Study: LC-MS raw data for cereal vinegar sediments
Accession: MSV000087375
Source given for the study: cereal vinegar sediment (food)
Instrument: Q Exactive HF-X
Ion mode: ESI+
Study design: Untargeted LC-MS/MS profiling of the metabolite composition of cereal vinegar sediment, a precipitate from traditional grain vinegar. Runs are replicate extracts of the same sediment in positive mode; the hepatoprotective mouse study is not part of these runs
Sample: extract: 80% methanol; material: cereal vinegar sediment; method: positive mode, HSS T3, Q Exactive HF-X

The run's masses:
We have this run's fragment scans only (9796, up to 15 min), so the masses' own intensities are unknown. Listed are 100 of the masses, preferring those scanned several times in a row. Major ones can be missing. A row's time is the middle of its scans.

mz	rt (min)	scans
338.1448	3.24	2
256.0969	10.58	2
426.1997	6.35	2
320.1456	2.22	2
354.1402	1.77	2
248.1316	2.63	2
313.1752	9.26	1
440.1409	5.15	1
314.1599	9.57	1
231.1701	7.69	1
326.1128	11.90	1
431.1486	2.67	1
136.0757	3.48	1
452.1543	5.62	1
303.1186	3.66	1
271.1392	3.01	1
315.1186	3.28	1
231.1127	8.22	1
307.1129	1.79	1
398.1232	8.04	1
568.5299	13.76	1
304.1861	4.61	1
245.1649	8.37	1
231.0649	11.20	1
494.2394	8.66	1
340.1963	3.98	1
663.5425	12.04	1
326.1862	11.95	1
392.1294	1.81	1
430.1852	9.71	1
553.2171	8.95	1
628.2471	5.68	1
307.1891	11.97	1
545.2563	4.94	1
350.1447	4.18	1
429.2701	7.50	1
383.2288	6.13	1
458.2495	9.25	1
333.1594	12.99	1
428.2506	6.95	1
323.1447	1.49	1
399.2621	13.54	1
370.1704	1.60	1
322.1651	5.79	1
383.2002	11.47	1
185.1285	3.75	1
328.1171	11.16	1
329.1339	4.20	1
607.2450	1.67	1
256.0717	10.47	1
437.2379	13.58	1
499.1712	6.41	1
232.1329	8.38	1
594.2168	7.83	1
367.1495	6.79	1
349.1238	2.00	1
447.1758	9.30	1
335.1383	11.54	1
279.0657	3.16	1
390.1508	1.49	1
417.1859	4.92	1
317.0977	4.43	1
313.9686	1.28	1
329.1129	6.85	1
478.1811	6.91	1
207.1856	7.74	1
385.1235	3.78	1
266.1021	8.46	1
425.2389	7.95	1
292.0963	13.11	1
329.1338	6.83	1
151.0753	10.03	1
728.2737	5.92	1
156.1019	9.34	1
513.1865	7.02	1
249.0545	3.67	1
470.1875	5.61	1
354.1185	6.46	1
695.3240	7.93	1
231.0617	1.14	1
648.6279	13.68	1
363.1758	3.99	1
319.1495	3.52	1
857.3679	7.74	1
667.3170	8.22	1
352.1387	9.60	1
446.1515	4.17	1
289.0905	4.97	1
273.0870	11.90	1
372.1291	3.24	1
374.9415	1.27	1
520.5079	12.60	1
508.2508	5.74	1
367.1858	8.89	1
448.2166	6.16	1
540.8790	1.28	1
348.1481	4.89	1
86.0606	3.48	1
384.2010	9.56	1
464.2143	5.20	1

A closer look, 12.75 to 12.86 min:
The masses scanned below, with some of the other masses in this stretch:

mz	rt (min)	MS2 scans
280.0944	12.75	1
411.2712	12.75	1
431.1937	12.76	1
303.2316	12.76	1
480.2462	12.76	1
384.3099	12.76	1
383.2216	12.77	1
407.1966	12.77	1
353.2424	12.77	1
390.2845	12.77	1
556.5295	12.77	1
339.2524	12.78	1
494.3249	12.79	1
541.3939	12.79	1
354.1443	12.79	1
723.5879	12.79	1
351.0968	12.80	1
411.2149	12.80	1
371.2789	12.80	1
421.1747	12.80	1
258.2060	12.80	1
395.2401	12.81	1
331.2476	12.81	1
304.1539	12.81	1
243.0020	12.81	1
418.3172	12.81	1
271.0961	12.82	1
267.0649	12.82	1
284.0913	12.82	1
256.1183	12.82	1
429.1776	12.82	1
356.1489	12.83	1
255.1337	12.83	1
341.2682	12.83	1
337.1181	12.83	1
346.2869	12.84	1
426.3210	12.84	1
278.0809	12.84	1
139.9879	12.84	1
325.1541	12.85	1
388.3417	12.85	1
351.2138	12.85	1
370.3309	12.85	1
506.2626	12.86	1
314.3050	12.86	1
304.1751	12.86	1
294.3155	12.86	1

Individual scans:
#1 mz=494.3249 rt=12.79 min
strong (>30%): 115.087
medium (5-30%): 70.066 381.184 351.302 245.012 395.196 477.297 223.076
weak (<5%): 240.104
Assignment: By mass alone: 115.087 C5H11N2O+, 70.066 C4H8N+. Possible markers: 70.066 (proline immonium). Formula: undetermined. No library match.

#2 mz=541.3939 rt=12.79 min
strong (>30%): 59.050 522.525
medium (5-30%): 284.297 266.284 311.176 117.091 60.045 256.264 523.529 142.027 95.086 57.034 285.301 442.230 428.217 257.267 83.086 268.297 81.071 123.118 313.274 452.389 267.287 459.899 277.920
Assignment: [M+H]+ of C27H56O10, probably PPG (9), CC(O)COC(C)COC(C)COC(C)COC(C)COC(C)COC(C)COC(C)COC(C)CO.

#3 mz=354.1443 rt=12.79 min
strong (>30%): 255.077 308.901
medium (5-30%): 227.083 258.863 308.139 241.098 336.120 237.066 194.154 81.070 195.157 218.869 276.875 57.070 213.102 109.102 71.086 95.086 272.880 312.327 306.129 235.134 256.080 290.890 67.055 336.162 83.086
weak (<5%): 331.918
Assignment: Tentatively CC(=O)c1nc(C(=O)NC(C(=O)O)C(C)C)cc2c1[nH]c1ccccc12 or a related isomer (C19H19N3O4, [M+H]+). Confidence 0.51.
Structure candidates for C19H19N3O4 [M+H]+, most likely first: CC(=O)c1nc(C(=O)NC(C(=O)O)C(C)C)cc2c1[nH]c1ccccc12, p=29%; something else, p=71%
Peak formulas, by exact mass: 255.077: C14H11N2O3+ (loss of C5H9NO); 241.098: C14H13N2O2+; 237.066: C14H9N2O2+; 227.083: C13H11N2O2+; 213.102: C13H13N2O+; 109.102: C8H13+; 95.086: C7H11+; 83.086: C6H11+; 81.070: C6H9+; 71.086: C5H11+; 67.055: C5H7+; 57.070: C4H9+

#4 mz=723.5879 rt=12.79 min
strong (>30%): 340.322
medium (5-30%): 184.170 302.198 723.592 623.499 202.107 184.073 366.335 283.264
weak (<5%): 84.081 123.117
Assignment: Best ion formula, uncertain: C42H79N2O7+. Confidence 0.62.
Peak formulas, by exact mass: 723.592: C42H79N2O7+ precursor; 340.322: C21H42NO2+; 302.198: C15H28NO5+; 283.264: C18H35O2+; 202.107: C9H16NO4+; 184.170: C11H22NO+; 123.117: C9H15+; 84.081: C5H10N+

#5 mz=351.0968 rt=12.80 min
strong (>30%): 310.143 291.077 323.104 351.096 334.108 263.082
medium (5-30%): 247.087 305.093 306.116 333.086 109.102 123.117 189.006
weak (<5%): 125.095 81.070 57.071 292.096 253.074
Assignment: Precursor loses CO to 323.104, CH2O2 to 305.093, C2H4O2 to 291.077. By mass alone: 123.117 C9H15+, 109.102 C8H13+. Formula: undetermined. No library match.

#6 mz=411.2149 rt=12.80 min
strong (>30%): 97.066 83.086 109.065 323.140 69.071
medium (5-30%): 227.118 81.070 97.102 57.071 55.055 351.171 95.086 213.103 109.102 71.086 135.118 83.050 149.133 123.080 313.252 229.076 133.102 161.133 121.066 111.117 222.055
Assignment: Best ion formula, uncertain: C20H36KO6+. Another ion of the same compound would help confirm this. Confidence 0.63.
Peak formulas, by exact mass: 161.133: C12H17+; 149.133: C11H17+; 135.118: C10H15+; 133.102: C10H13+; 123.080: C8H11O+; 121.066: C8H9O+; 111.117: C8H15+; 109.102: C8H13+; 109.065: C7H9O+; 97.102: C7H13+; 97.066: C6H9O+; 95.086: C7H11+; 83.086: C6H11+; 83.050: C5H7O+; 81.070: C6H9+; 71.086: C5H11+; 69.071: C5H9+; 57.071: C4H9+; 55.055: C4H7+

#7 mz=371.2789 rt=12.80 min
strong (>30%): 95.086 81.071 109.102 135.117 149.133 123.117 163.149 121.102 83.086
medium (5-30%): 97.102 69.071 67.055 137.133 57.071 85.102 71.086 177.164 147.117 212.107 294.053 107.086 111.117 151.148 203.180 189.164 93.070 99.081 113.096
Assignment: Best ion formula, uncertain: C21H39O5+. Confidence 0.83.
Peak formulas, by exact mass: 203.180: C15H23+; 189.164: C14H21+; 177.164: C13H21+; 163.149: C12H19+; 151.148: C11H19+; 149.133: C11H17+; 147.117: C11H15+; 137.133: C10H17+; 135.117: C10H15+; 123.117: C9H15+; 121.102: C9H13+; 113.096: C7H13O+; 111.117: C8H15+; 109.102: C8H13+; 107.086: C8H11+; 99.081: C6H11O+; 97.102: C7H13+; 95.086: C7H11+; 93.070: C7H9+; 85.102: C6H13+; 83.086: C6H11+; 81.071: C6H9+; 71.086: C5H11+; 69.071: C5H9+; 67.055: C5H7+; 57.071: C4H9+

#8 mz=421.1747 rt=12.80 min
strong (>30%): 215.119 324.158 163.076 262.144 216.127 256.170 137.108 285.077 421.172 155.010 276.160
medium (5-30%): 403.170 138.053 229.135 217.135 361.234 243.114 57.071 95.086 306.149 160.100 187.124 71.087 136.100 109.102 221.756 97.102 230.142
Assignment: By mass alone: 137.108 C8H13N2+, 109.102 C8H13+, 97.102 C7H13+, 95.086 C7H11+, 57.071 C4H9+. Formula: undetermined. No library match.

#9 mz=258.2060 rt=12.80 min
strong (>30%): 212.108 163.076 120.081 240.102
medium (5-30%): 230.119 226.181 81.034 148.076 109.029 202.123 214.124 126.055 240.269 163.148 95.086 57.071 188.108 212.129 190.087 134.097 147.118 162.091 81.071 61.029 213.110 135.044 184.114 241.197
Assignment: Best ion formula, uncertain: C14H28NO3+. Another ion of the same compound would help confirm this.

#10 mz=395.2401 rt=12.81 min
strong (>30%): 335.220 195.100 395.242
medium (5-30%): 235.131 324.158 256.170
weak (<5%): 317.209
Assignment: Likely formula C20H36O6 ([M+Na]+, ion C20H36NaO6+). Confidence 0.99. Likely class: Fatty Acyls.
Structure candidates for C20H36O6 [M+Na]+, most likely first: CCCCCC(O)C(C=CC(O)CCCCCCCC(=O)O)OC(C)=O (in silico), p=7%; CCCCCC(OC(C)=O)C(O)C=CC(O)CCCCCCCC(=O)O (in silico), p=3%; something else, p=90%
Peak formulas, by exact mass: 395.242: C20H36NaO6+ precursor; 335.220: C18H32NaO4+ (loss of C2H4O2); 317.209: C18H30NaO3+ (loss of C2H6O3); 235.131: C12H20NaO3+; 195.100: C9H16NaO3+

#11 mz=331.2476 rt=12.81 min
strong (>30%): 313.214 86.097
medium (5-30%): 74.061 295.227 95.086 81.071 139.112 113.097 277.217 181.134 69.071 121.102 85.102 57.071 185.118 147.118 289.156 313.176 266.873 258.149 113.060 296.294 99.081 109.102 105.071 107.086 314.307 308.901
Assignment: Precursor loses 2 H2O to 295.227, 3 H2O to 277.217. By mass alone: 147.118 C11H15+, 139.112 C9H15O+, 121.102 C9H13+, 113.097 C7H13O+, 113.060 C6H9O2+, 109.102 C8H13+, 107.086 C8H11+, 105.071 C8H9+, 99.081 C6H11O+, 95.086 C7H11+, 86.097 C5H12N+, 85.102 C6H13+, 81.071 C6H9+, 74.061 C3H8NO+, 69.071 C5H9+, 57.071 C4H9+. Possible markers: 86.097 (leucine or isoleucine immonium). Formula: undetermined. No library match.

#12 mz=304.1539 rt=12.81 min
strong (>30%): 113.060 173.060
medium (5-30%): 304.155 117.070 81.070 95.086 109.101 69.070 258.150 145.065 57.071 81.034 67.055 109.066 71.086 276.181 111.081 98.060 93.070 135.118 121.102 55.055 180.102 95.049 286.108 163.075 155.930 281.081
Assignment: Ion formula C17H22NO4+; adduct and structure open. Confidence 0.99.
Peak formulas, by exact mass: 304.155: C17H22NO4+ precursor; 258.150: C16H20NO2+ (loss of CH2O2); 180.102: C10H14NO2+; 173.060: C11H9O2+; 163.075: C10H11O2+; 145.065: C10H9O+; 135.118: C10H15+; 121.102: C9H13+; 117.070: C9H9+; 113.060: C6H9O2+; 111.081: C7H11O+; 109.101: C8H13+; 109.066: C7H9O+; 98.060: C5H8NO+; 95.086: C7H11+; 95.049: C6H7O+; 93.070: C7H9+; 81.070: C6H9+; 81.034: C5H5O+; 71.086: C5H11+; 69.070: C5H9+; 67.055: C5H7+; 57.071: C4H9+; 55.055: C4H7+

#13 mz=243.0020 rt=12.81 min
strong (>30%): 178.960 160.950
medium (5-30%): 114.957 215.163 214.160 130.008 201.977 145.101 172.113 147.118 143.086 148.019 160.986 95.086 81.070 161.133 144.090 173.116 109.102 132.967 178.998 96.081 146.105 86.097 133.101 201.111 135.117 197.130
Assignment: Formula: undetermined. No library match.

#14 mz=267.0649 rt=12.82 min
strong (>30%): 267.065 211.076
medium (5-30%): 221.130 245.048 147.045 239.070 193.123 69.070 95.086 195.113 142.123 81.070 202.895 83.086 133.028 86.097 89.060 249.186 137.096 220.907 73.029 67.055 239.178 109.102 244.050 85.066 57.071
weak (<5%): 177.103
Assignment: By mass alone: 109.102 C8H13+, 95.086 C7H11+, 89.060 C4H9O2+, 86.097 C5H12N+, 85.066 C5H9O+, 83.086 C6H11+, 81.070 C6H9+, 73.029 C3H5O2+, 69.070 C5H9+, 67.055 C5H7+. Possible markers: 89.060 (polyethylene glycol unit), 86.097 (leucine or isoleucine immonium). Formula: undetermined. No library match.

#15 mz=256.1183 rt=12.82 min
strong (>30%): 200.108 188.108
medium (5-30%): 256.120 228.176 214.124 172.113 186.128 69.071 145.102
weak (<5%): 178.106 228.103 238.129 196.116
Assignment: Best ion formula, uncertain: C12H18NO5+. Another ion of the same compound would help confirm this.

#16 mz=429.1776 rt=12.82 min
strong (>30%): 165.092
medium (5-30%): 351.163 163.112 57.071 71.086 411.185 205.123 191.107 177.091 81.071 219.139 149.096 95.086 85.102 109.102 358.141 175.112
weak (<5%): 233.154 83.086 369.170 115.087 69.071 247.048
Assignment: By mass alone: 163.112 C11H15O+, 109.102 C8H13+, 95.086 C7H11+, 81.071 C6H9+, 71.086 C5H11+, 57.071 C4H9+. Formula: undetermined. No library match.

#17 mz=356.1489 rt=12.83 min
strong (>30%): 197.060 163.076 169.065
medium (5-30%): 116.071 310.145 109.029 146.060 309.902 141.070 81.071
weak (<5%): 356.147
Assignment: Likely formula C20H21NO5 ([M+H]+, ion C20H22NO5+). Confidence 0.86.
Peak formulas, by exact mass: 356.147: C20H22NO5+ precursor; 310.145: C19H20NO3+ (loss of CH2O2); 197.060: C13H9O2+; 169.065: C12H9O+; 163.076: C10H11O2+; 146.060: C9H8NO+; 141.070: C11H9+; 116.071: C5H10NO2+; 109.029: C6H5O2+; 81.071: C6H9+

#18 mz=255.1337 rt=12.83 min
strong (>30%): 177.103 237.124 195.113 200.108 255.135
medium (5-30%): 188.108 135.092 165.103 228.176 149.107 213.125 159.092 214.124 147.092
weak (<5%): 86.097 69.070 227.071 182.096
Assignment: Likely formula C12H18N2O4 ([M+H]+, ion C12H19N2O4+). Confidence 0.95.
Peak formulas, by exact mass: 255.135: C12H19N2O4+ precursor; 237.124: C12H17N2O3+ (loss of H2O); 213.125: C10H17N2O3+ (loss of C2H2O); 195.113: C10H15N2O2+ (loss of C2H4O2); 177.103: C10H13N2O+ (loss of C2H6O3); 165.103: C9H13N2O+ (loss of C3H6O3); 159.092: C10H11N2+; 149.107: C9H13N2+; 147.092: C9H11N2+; 135.092: C8H11N2+; 86.097: C5H12N+; 69.070: C5H9+

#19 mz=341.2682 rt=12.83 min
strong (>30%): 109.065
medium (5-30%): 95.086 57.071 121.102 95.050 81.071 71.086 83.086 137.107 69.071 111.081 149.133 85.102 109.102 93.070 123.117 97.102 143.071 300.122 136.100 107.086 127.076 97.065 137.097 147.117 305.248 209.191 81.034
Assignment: Ion formula C20H37O4+; adduct and structure open. Confidence 1.00.
Peak formulas, by exact mass: 305.248: C20H33O2+ (loss of 2 H2O); 209.191: C14H25O+; 149.133: C11H17+; 147.117: C11H15+; 143.071: C7H11O3+; 137.097: C9H13O+; 127.076: C7H11O2+; 123.117: C9H15+; 121.102: C9H13+; 111.081: C7H11O+; 109.102: C8H13+; 109.065: C7H9O+; 107.086: C8H11+; 97.102: C7H13+; 97.065: C6H9O+; 95.086: C7H11+; 95.050: C6H7O+; 93.070: C7H9+; 85.102: C6H13+; 83.086: C6H11+; 81.071: C6H9+; 81.034: C5H5O+; 71.086: C5H11+; 69.071: C5H9+; 57.071: C4H9+

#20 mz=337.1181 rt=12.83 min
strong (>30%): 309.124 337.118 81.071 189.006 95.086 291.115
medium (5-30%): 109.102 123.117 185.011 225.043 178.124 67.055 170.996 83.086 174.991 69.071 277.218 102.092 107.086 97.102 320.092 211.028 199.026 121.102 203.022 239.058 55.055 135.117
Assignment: Best ion formula, uncertain: C19H17N2O4+. Another ion of the same compound would help confirm this. Confidence 0.88.
Peak formulas, by exact mass: 337.118: C19H17N2O4+ precursor; 320.092: C19H14NO4+ (loss of NH3); 309.124: C18H17N2O3+ (loss of CO); 291.115: C18H15N2O2+ (loss of CH2O2); 239.058: C14H9NO3+•; 225.043: C13H7NO3+•; 107.086: C8H11+; 95.086: C7H11+; 81.071: C6H9+; 69.071: C5H9+; 67.055: C5H7+; 55.055: C4H7+

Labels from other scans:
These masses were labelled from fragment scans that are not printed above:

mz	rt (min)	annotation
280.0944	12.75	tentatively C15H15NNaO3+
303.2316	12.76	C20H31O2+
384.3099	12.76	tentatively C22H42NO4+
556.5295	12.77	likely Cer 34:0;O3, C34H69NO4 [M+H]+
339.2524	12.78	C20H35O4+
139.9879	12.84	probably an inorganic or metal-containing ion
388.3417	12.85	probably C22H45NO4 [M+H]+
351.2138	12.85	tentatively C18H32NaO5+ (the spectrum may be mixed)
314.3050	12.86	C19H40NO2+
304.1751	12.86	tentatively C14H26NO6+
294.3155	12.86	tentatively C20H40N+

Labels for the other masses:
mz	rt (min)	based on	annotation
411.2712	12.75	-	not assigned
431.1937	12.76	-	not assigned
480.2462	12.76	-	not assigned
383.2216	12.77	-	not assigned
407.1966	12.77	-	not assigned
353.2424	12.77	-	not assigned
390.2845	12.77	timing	probably [M+NH4]+ of the molecule that gives 395.2401 (C20H36O6)
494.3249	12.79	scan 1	not assigned
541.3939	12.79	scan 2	likely PPG (9), C27H56O10 [M+H]+, usually a lab contaminant
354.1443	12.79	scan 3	tentatively CC(=O)c1nc(C(=O)NC(C(=O)O)C(C)C)cc2c1[nH]c1ccccc12 or an isomer, C19H19N3O4 [M+H]+
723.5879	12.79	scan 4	tentatively C42H79N2O7+
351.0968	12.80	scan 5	not assigned
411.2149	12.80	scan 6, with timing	probably [M+K]+ of the molecule that gives 395.2401 (C20H36O6)
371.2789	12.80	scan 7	tentatively C21H39O5+
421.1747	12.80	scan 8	not assigned
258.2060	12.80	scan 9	tentatively C14H28NO3+
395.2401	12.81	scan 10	probably C20H36O6 [M+Na]+
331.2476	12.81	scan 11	not assigned
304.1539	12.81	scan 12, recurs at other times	C17H22NO4+ (perhaps background, or a peak's tail)
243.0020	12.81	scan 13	not assigned
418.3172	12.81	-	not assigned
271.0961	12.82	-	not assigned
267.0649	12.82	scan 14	not assigned
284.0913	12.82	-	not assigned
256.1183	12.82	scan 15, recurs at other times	tentatively C12H18NO5+ (perhaps background, or a peak's tail)
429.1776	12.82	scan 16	not assigned
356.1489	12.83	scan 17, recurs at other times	probably C20H21NO5 [M+H]+ (perhaps background, or a peak's tail)
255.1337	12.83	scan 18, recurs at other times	probably C12H18N2O4 [M+H]+ (perhaps background, or a peak's tail)
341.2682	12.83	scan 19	C20H37O4+
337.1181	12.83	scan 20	tentatively C19H17N2O4+
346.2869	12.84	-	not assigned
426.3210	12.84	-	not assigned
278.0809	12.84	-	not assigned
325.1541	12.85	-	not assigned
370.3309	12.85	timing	probably [M+H-H2O]+ of the molecule that gives 388.3417 (C22H45NO4)
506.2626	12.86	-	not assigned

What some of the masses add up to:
- At 12.81 min, 3 masses probably come from one molecule, C20H36O6: 395.2401 [M+Na]+, 390.2845 [M+NH4]+ and 411.2149 [M+K]+.
- At 12.85 min, 2 masses probably come from one molecule, C22H45NO4: 388.3417 [M+H]+ and 370.3309 [M+H-H2O]+.